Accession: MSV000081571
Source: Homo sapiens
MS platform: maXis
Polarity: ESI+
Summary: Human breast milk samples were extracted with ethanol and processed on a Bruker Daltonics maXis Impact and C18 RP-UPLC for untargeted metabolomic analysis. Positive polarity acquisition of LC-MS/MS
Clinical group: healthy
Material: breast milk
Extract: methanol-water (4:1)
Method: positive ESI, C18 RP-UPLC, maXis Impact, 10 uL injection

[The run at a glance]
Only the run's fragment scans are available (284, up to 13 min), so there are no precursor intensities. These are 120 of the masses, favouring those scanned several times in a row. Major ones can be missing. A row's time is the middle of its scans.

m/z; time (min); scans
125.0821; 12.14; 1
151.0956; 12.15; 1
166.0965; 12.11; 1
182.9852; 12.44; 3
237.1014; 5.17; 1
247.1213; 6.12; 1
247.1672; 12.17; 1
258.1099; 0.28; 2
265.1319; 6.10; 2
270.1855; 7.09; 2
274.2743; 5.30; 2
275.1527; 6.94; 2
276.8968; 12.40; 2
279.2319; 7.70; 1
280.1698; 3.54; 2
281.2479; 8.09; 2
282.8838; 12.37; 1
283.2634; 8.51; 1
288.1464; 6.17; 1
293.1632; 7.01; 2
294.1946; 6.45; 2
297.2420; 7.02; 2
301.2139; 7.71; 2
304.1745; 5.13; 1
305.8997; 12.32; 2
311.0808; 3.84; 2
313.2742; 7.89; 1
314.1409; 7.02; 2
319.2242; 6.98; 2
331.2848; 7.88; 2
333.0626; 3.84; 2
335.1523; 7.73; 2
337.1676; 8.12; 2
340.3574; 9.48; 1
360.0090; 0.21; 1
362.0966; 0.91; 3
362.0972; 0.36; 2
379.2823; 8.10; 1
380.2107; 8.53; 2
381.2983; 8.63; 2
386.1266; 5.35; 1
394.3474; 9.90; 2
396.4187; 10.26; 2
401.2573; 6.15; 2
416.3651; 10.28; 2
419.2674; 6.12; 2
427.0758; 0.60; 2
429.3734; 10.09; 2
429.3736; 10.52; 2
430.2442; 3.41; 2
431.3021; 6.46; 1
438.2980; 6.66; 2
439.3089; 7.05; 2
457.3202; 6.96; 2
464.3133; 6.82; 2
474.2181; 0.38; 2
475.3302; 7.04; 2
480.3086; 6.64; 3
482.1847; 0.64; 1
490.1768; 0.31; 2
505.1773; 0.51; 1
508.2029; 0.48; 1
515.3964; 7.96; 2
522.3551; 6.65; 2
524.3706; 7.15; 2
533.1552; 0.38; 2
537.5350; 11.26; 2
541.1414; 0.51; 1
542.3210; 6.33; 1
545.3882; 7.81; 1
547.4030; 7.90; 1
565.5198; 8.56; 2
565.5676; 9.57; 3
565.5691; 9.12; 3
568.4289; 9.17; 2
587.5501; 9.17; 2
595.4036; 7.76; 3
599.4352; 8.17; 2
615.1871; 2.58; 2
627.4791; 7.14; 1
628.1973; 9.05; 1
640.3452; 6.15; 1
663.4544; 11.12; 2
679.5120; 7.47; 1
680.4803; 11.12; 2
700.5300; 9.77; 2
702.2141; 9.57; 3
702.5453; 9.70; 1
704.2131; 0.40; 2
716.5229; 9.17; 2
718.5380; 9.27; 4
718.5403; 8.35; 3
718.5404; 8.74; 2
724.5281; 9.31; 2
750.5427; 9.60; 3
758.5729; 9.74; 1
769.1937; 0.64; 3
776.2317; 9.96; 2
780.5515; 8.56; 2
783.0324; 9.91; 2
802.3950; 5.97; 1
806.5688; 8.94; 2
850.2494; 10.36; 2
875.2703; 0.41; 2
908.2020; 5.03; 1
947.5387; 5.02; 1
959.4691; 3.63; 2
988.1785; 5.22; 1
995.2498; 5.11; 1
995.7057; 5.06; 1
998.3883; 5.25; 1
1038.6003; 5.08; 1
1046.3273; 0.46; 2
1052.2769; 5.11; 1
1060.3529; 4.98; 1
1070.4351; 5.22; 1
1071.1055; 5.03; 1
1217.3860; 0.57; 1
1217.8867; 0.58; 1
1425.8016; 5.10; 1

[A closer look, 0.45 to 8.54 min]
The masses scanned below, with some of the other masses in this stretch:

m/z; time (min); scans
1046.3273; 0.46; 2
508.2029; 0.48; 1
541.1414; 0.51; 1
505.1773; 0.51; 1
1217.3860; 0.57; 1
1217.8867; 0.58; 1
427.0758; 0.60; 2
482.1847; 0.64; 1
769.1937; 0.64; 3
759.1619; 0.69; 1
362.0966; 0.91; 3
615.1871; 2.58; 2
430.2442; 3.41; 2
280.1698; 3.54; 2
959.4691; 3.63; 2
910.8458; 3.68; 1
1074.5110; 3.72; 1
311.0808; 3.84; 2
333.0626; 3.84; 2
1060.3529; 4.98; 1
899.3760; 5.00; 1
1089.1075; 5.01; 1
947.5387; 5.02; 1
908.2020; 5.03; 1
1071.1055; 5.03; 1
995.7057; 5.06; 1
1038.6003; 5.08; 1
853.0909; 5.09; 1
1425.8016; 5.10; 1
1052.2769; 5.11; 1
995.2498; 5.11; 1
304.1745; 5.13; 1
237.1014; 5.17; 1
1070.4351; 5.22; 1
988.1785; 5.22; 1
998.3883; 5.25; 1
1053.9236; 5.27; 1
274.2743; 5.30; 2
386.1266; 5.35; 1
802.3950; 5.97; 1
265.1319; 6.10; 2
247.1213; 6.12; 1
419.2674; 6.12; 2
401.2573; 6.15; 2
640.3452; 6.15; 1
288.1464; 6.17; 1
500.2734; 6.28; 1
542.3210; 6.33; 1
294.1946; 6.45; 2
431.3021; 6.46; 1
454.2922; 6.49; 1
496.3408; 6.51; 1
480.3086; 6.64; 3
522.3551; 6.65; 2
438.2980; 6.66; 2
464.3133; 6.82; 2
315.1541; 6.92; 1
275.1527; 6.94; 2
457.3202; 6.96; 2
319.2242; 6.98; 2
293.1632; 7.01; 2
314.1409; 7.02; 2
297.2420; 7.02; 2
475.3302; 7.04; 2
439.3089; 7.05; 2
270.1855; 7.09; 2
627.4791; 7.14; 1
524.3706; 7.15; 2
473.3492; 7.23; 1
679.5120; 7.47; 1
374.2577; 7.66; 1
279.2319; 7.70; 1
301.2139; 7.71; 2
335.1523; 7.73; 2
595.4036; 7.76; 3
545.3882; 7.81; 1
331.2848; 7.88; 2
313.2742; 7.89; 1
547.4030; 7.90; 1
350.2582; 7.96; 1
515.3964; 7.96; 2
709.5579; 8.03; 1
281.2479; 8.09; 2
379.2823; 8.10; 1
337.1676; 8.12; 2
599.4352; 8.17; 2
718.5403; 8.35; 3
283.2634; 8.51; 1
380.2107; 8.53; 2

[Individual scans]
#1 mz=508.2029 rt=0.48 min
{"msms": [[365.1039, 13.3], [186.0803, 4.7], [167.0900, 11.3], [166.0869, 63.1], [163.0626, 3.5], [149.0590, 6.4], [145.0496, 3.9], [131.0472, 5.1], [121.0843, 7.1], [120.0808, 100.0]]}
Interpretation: By mass alone: 166.0869 C9H12NO2+, 120.0808 C8H10N+. Possible markers: 120.0808 (phenylalanine immonium). No confident formula. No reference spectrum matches.

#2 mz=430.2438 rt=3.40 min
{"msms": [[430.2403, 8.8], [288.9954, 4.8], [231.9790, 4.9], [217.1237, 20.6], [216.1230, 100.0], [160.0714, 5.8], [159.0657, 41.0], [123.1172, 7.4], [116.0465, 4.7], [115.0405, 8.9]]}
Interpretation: Ion formula probably C21H36NO8+. A better scan would help confirm this.
Peaks:
  123.1172 C9H15+
  159.0657 C7H11O4+
  216.1230 C10H18NO4+
  430.2403 C21H36NO8+ precursor

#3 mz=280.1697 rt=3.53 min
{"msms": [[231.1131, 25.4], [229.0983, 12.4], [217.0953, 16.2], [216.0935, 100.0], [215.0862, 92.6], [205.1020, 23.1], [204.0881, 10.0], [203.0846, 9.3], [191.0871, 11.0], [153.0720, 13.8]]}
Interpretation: Ranked ion formulas (unconfirmed): C19H22NO+, score 0.54. If right, neutral C19H21NO, [M+H]+. Assuming C19H22NO+: fragment formulas: 205.1020 C16H13+, 203.0846 C16H11+. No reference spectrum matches.

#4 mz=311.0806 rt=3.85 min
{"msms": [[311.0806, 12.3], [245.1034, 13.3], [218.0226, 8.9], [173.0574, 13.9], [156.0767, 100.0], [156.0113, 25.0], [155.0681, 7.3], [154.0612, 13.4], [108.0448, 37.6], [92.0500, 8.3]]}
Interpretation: Likely Sulfadimethoxine, COc1cc(NS(=O)(=O)c2ccc(N)cc2)nc(OC)n1 (C12H14N4O4S, [M+H]+). Likely class: Benzene and substituted derivatives.
Ranked candidates for C12H14N4O4S [M+H]+:
  Sulfadimethoxine, COc1cc(NS(=O)(=O)c2ccc(N)cc2)nc(OC)n1 0.78
  sulphamoprine, COc1cc(OC)nc(NS(=O)(=O)c2ccc(N)cc2)n1 0.09
  Sulfadoxine, COc1ncnc(NS(=O)(=O)c2ccc(N)cc2)c1OC 0.05
  not listed 0.08
Peaks:
  92.0500 C6H6N+ from *c1ccc(N)cc1
  108.0448 C6H6NO+
  154.0612 C6H8N3O2+ from *Nc1cc(OC)nc(OC)n1
  156.0113 C6H6NO2S+ from *S(=O)(=O)c1ccc(N)cc1
  156.0767 C6H10N3O2+ from *Nc1cc(OC)nc(OC)n1
  173.0574 C9H7N3O+•
  218.0226 C6H8N3O4S+ from *S(=O)(=O)Nc1cc(OC)nc(OC)n1
  245.1034 C12H13N4O2+ (H2O2S lost)
  311.0806 C12H15N4O4S+ precursor

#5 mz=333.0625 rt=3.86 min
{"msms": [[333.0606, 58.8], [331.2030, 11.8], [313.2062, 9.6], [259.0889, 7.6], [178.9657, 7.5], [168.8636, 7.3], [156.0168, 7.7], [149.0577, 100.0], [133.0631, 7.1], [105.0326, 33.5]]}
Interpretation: Comes out with scan 4, and together they fit one molecule, C12H14N4O4S, as [M+H]+ there and [M+Na]+ here. Likely Sulfadimethoxine, COc1cc(NS(=O)(=O)c2ccc(N)cc2)nc(OC)n1 (C12H14N4O4S, [M+Na]+). Likely class: Benzene and substituted derivatives. Another ion of the same compound would help confirm this.
Peaks:
  105.0326 C7H5O+
  149.0577 C7H10NaO2+
  333.0606 C12H14N4NaO4S+ precursor

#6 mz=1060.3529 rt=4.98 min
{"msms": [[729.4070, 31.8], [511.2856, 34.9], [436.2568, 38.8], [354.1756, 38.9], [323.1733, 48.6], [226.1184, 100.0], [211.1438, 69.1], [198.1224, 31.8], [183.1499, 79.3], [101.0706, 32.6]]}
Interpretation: By mass alone: 101.0706 C4H9N2O+. No confident formula. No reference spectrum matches.

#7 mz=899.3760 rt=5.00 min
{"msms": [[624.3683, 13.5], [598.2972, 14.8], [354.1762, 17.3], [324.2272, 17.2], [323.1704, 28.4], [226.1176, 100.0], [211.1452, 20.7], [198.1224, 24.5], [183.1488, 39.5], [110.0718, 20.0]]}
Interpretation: No confident formula. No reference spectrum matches.

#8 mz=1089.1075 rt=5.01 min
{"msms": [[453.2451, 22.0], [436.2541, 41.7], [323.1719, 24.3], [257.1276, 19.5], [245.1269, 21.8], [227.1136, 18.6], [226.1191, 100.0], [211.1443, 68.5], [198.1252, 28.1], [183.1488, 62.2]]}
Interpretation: No confident formula. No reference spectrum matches.

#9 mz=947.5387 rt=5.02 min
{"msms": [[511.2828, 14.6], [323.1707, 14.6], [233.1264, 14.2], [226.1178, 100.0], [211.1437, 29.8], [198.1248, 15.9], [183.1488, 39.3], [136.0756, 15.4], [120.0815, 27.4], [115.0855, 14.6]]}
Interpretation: By mass alone: 136.0756 C8H10NO+, 120.0815 C8H10N+. Possible markers: 136.0756 (tyrosine immonium), 120.0815 (phenylalanine immonium). No confident formula. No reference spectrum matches.

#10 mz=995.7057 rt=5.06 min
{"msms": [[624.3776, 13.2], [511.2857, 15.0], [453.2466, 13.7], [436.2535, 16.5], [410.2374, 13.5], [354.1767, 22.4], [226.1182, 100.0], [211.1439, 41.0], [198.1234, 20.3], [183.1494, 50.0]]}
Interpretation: No confident formula. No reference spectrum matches.

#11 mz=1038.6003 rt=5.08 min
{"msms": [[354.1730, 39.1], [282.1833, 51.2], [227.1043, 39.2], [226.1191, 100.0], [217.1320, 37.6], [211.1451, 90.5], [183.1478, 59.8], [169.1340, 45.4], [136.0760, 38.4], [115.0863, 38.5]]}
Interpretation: By mass alone: 169.1340 C9H17N2O+, 136.0760 C8H10NO+, 115.0863 C5H11N2O+. Possible markers: 136.0760 (tyrosine immonium). No confident formula. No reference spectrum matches.

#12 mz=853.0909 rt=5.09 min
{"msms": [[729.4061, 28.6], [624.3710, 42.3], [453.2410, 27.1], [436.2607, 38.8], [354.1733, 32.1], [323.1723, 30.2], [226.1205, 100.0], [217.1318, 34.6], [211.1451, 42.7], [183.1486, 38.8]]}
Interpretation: No confident formula. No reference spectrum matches.

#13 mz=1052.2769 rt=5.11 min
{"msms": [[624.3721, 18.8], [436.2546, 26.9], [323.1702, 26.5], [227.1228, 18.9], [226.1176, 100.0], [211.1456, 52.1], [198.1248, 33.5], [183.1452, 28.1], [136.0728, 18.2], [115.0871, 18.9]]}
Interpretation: By mass alone: 115.0871 C5H11N2O+. No confident formula. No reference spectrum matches.

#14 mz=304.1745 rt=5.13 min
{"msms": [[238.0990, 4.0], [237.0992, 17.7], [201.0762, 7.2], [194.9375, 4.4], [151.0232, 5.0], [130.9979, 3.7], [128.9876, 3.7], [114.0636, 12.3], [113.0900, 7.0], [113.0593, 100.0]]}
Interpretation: Ion formula probably C14H26NO6+. A better scan would help confirm this.
Peaks:
  113.0593 C6H9O2+
  151.0232 C4H7O6+
  201.0762 C9H13O5+

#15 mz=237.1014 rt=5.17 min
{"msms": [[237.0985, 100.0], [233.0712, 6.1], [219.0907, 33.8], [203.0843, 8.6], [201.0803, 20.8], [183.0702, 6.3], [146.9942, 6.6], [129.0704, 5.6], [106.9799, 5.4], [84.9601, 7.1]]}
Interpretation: Neutral losses: H2O to 219.0907, 2 H2O to 201.0803, 3 H2O to 183.0702. By mass alone: 129.0704 C10H9+. No confident formula. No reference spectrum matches.

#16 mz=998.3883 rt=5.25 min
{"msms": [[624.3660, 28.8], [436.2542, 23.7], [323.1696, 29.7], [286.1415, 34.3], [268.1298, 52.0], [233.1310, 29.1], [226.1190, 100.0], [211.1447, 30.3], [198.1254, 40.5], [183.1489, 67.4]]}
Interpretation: No confident formula. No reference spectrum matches.

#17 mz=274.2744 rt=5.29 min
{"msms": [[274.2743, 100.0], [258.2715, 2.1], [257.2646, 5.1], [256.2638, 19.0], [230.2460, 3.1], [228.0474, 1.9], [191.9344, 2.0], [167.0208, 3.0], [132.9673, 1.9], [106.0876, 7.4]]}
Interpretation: C16H36NO2+; most likely C16H35NO2 as [M+H]+. No structure assigned.

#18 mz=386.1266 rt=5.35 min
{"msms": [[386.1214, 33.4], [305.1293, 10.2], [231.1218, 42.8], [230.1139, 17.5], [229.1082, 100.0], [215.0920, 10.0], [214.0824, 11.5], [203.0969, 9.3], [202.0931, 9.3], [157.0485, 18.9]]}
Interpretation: C18H20N5O3S+; most likely C18H19N5O3S as [M+H]+. No structure assigned. A better scan would help confirm this.
Peaks:
  157.0485 C5H7N3O3+•
  202.0931 C6H12N5O3+
  215.0920 C11H11N4O+
  229.1082 C12H13N4O+

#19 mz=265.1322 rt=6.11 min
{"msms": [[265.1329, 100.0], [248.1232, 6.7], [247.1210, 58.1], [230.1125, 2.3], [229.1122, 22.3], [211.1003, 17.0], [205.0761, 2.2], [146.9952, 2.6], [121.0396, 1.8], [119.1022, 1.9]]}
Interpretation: Ion formula probably C17H17N2O+. A better scan would help confirm this.

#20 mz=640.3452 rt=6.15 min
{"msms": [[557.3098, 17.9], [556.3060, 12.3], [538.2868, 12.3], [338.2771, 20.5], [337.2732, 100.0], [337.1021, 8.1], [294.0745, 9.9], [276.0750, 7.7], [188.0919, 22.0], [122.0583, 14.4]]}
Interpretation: Ion formula probably C29H55NO12P+.
Ranked candidates for C29H54NO12P [M+H]+:
  Hexosyl LPE 18:2, CCCCCC=CCC=CCCCCCCCC(=O)OC(CO)COP(=O)(O)OCCNC1OC(CO)C(O)C(O)C1O 0.15
  CCCCCC=CCC=CCCCCCCCC(=O)OCC(O)COP(=O)(O)OCCNCC1(O)OCC(O)C(O)C1O 0.05
  CCCCCC=CCC=CCCCCCCCC(=O)OC(CO)COP(=O)(O)OCCNCC1(O)OCC(O)C(O)C1O 0.05
  not listed 0.75
Peaks:
  188.0919 C8H14NO4+
  337.2732 C21H37O3+
  557.3098 C25H50O11P+ (C4H5NO lost)

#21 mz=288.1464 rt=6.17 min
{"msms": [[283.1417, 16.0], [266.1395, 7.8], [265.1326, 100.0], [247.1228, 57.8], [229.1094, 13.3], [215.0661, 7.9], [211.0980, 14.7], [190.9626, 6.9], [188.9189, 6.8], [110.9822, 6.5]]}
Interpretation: No confident formula. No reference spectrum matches.

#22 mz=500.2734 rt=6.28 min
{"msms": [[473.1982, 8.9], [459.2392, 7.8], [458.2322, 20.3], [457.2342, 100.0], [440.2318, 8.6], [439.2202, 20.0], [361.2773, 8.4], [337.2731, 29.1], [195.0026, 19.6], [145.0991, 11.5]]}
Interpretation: Likely the lipid LPE 18:2 (C23H44NO7P, [M+Na]+).
Peaks:
  195.0026 C3H9NaO6P+
  337.2731 C21H37O3+
  439.2202 C21H37NaO6P+ (C2H7NO lost)
  457.2342 C21H39NaO7P+ (C2H5N lost)

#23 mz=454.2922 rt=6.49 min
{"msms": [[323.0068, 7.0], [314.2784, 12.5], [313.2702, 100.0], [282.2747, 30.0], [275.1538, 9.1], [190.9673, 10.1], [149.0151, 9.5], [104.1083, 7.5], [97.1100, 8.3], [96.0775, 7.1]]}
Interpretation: Composition C21H45NO7P+; not identified further.

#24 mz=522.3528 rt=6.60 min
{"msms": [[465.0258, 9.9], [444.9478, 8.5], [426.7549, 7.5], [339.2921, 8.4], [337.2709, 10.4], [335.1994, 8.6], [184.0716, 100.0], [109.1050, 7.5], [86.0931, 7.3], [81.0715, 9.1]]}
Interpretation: Composition C26H53NO7P+; not identified further. A better scan would help confirm this.

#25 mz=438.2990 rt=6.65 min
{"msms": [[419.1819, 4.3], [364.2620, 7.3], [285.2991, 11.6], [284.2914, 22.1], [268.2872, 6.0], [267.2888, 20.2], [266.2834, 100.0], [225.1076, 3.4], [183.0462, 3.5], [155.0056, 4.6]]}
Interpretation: Likely the lipid LPE O-16:1 (C21H44NO6P, [M+H]+). A better scan would help confirm this.
Peaks:
  266.2834 C18H36N+
  364.2620 C18H39NO4P+ (C3H6O2 lost)

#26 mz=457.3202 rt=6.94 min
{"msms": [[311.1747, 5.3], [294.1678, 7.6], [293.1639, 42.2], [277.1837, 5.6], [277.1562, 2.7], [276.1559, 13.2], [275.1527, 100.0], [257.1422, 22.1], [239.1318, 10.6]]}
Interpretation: Ranked ion formulas (unconfirmed): C23H45N4O3S+, score 0.12. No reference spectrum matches.

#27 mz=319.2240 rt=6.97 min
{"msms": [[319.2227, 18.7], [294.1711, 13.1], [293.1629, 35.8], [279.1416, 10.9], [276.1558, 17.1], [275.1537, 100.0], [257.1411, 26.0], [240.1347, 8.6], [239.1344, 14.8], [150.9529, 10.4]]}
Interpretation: Ion formula probably C18H32NaO3+. Another ion of the same compound would help confirm this. Much of the strong signal is not assigned to this ion.

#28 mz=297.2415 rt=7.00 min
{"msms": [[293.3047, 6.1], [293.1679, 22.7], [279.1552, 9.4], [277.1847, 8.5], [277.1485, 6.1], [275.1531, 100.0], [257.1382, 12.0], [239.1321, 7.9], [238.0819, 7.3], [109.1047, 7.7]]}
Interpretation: Ion formula probably C18H33O3+. A better scan would help confirm this. Much of the strong signal is not assigned to this ion.

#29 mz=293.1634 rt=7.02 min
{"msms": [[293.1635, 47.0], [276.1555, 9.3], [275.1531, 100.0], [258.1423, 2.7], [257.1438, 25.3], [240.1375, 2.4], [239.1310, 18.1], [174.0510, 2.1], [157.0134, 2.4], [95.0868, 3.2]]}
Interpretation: Neutral losses: H2O to 275.1531. Ranked ion formulas (unconfirmed): C19H21N2O+, score 0.85. If right, neutral C19H20N2O, [M+H]+. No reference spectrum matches.

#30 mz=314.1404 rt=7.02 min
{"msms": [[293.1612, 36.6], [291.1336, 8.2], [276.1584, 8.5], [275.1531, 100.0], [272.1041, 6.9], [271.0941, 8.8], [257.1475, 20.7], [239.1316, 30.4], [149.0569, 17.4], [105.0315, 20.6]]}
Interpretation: Ion formula probably C18H20NO4+. A better scan would help confirm this. Much of the strong signal is not assigned to this ion.

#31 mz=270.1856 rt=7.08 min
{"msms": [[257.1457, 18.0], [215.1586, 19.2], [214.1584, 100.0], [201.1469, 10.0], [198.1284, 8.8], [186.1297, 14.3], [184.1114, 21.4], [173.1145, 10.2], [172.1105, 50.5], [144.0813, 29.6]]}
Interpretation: C18H24NO+; most likely C18H23NO as [M+H]+. No structure assigned. A better scan would help confirm this.
Peaks:
  144.0813 C10H10N+
  184.1114 C13H14N+ (C5H10O lost)
  198.1284 C14H16N+ (C4H8O lost)
  214.1584 C15H20N+ (C3H4O lost)

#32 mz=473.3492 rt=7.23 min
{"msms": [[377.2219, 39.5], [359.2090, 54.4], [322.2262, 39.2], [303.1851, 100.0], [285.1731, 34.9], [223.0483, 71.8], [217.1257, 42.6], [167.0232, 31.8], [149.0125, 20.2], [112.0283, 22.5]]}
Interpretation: No confident formula. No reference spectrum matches.

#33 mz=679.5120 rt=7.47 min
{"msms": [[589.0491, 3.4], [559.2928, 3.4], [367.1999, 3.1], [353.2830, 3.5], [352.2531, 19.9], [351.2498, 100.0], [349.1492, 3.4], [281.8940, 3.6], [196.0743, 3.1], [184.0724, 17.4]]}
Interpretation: Ion formula probably C38H72NaO8+.
Peaks:
  351.2498 C19H36NaO4+

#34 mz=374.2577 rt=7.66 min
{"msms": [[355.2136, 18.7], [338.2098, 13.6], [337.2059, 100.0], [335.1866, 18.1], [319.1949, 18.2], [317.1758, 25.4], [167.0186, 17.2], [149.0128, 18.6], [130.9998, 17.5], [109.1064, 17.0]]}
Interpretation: No confident formula. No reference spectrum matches.

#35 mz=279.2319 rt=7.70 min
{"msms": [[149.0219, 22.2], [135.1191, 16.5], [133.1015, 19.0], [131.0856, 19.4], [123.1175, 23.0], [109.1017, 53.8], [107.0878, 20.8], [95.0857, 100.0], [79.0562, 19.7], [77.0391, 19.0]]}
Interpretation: Tentatively the lipid FA 18:3 (C18H30O2, [M+H]+).
Peaks:
  77.0391 C6H5+
  95.0857 C7H11+
  109.1017 C8H13+
  123.1175 C9H15+
  131.0856 C10H11+
  133.1015 C10H13+

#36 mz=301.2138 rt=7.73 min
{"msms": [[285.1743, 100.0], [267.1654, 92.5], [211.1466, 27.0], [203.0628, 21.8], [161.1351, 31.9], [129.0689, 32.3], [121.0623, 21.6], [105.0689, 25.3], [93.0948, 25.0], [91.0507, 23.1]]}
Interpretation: Comes out with scan 35, and together they fit one molecule, C18H30O2, as [M+H]+ there and [M+Na]+ here. That would make the ion C18H30NaO2+.

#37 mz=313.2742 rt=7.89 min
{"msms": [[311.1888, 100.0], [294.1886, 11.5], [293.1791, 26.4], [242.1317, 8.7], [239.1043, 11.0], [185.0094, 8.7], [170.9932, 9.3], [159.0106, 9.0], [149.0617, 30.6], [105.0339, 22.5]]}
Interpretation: Ion formula probably C19H37O3+. Another ion of the same compound would help confirm this. Much of the strong signal is not assigned to this ion.

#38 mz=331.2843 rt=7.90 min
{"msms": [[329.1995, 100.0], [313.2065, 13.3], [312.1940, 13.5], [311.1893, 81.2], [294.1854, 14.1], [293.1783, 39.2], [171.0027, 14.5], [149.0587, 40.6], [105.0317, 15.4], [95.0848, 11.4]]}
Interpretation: Composition C19H39O4+; not identified further. A better scan would help confirm this. Much of the strong signal is not assigned to this ion.

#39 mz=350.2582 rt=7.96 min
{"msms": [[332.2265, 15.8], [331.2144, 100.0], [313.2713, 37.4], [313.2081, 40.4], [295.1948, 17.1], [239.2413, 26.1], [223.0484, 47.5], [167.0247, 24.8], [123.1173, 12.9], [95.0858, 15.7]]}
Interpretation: By mass alone: 123.1173 C9H15+, 95.0858 C7H11+. No confident formula. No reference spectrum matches.

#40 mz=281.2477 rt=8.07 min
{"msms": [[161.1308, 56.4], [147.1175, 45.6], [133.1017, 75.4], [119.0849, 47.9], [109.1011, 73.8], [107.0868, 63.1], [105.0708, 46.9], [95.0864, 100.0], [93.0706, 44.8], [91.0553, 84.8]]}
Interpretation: Composition C18H33O2+; not identified further. A better scan would help confirm this.

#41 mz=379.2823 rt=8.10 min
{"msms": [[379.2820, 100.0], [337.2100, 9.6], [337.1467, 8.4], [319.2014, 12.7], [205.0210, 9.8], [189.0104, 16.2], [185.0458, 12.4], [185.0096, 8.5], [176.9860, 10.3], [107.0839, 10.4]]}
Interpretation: Composition C21H40NaO4+; not identified further. Another ion of the same compound would help confirm this.

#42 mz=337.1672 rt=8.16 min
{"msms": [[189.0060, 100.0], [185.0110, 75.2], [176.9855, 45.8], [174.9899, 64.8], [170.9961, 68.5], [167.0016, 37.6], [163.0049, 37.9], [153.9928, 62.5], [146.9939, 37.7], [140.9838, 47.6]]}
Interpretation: Likely metal adduct ion.

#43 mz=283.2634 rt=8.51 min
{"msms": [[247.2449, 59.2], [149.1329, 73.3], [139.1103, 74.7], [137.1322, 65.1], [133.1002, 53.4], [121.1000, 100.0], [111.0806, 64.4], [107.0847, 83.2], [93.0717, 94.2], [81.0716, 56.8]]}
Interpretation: Composition C18H35O2+; not identified further. Much of the strong signal is not assigned to this ion.

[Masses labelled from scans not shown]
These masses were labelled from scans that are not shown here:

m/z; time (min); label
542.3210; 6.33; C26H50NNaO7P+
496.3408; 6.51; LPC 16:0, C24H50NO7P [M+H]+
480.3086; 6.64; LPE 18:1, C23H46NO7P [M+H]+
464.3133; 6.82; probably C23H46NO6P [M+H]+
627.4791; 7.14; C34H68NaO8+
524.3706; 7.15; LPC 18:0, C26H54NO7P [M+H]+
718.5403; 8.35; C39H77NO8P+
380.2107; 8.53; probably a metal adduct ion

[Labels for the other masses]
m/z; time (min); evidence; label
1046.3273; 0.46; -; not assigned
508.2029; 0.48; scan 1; not assigned
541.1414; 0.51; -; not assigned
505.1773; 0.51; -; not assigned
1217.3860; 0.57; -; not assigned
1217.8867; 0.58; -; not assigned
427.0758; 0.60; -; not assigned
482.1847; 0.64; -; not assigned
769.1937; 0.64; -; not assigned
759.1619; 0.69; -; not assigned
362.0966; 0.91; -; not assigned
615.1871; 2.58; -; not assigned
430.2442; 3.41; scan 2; tentatively C21H36NO8+
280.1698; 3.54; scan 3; not assigned
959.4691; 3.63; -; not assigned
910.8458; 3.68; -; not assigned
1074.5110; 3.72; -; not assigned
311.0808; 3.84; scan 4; likely Sulfadimethoxine, C12H14N4O4S [M+H]+, often an added standard
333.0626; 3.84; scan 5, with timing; probably [M+Na]+ of the molecule that gives 311.0808 (likely Sulfadimethoxine), often an added standard
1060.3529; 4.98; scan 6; not assigned
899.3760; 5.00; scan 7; not assigned
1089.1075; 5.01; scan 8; not assigned
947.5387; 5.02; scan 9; not assigned
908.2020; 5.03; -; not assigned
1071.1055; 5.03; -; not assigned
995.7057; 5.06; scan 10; not assigned
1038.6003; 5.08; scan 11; not assigned
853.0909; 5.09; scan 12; not assigned
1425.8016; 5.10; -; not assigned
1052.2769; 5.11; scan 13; not assigned
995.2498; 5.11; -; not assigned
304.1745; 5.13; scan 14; tentatively C14H26NO6+
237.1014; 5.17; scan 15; not assigned
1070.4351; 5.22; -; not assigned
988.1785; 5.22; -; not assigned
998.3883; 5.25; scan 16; not assigned
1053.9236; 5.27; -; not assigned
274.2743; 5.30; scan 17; probably C16H35NO2 [M+H]+
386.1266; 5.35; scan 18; probably C18H19N5O3S [M+H]+
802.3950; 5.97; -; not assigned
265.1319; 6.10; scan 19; tentatively C17H17N2O+
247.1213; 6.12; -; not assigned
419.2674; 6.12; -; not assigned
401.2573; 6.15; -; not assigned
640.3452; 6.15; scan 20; tentatively C29H55NO12P+
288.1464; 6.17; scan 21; not assigned
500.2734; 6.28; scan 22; likely LPE 18:2, C23H44NO7P [M+Na]+
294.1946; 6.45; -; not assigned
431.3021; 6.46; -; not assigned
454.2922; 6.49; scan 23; probably C21H45NO7P+
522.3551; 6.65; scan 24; probably C26H53NO7P+
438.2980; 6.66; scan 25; likely LPE O-16:1, C21H44NO6P [M+H]+
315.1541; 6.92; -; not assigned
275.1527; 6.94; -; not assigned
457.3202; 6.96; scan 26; not assigned
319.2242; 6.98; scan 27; tentatively C18H32NaO3+ (the spectrum may be mixed)
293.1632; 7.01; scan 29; not assigned
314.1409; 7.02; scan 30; tentatively C18H20NO4+ (the spectrum may be mixed)
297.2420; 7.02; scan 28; tentatively C18H33O3+ (the spectrum may be mixed)
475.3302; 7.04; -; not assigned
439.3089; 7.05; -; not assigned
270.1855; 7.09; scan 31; probably C18H23NO [M+H]+
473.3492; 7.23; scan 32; not assigned
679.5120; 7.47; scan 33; tentatively C38H72NaO8+
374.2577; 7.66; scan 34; not assigned
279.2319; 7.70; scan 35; tentatively FA 18:3, C18H30O2 [M+H]+
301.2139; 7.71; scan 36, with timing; probably [M+Na]+ of the molecule that gives 279.2319 (tentatively FA 18:3)
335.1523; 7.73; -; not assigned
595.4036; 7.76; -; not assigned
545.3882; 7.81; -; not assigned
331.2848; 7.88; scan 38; probably C19H39O4+ (the spectrum may be mixed)
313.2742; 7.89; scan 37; tentatively C19H37O3+ (the spectrum may be mixed)
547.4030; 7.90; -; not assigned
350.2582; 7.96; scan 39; not assigned
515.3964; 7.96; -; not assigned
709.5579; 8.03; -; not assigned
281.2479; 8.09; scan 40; probably C18H33O2+
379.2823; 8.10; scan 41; probably C21H40NaO4+
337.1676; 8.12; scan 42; probably a metal adduct ion
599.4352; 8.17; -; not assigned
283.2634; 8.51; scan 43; probably C18H35O2+ (the spectrum may be mixed)

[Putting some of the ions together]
- At 3.84 min, 2 masses probably come from one molecule, likely Sulfadimethoxine (C12H14N4O4S), often an added standard: 311.0808 [M+H]+ and 333.0626 [M+Na]+.
- At 7.70 min, 2 masses probably come from one molecule, tentatively FA 18:3 (C18H30O2): 279.2319 [M+H]+ and 301.2139 [M+Na]+.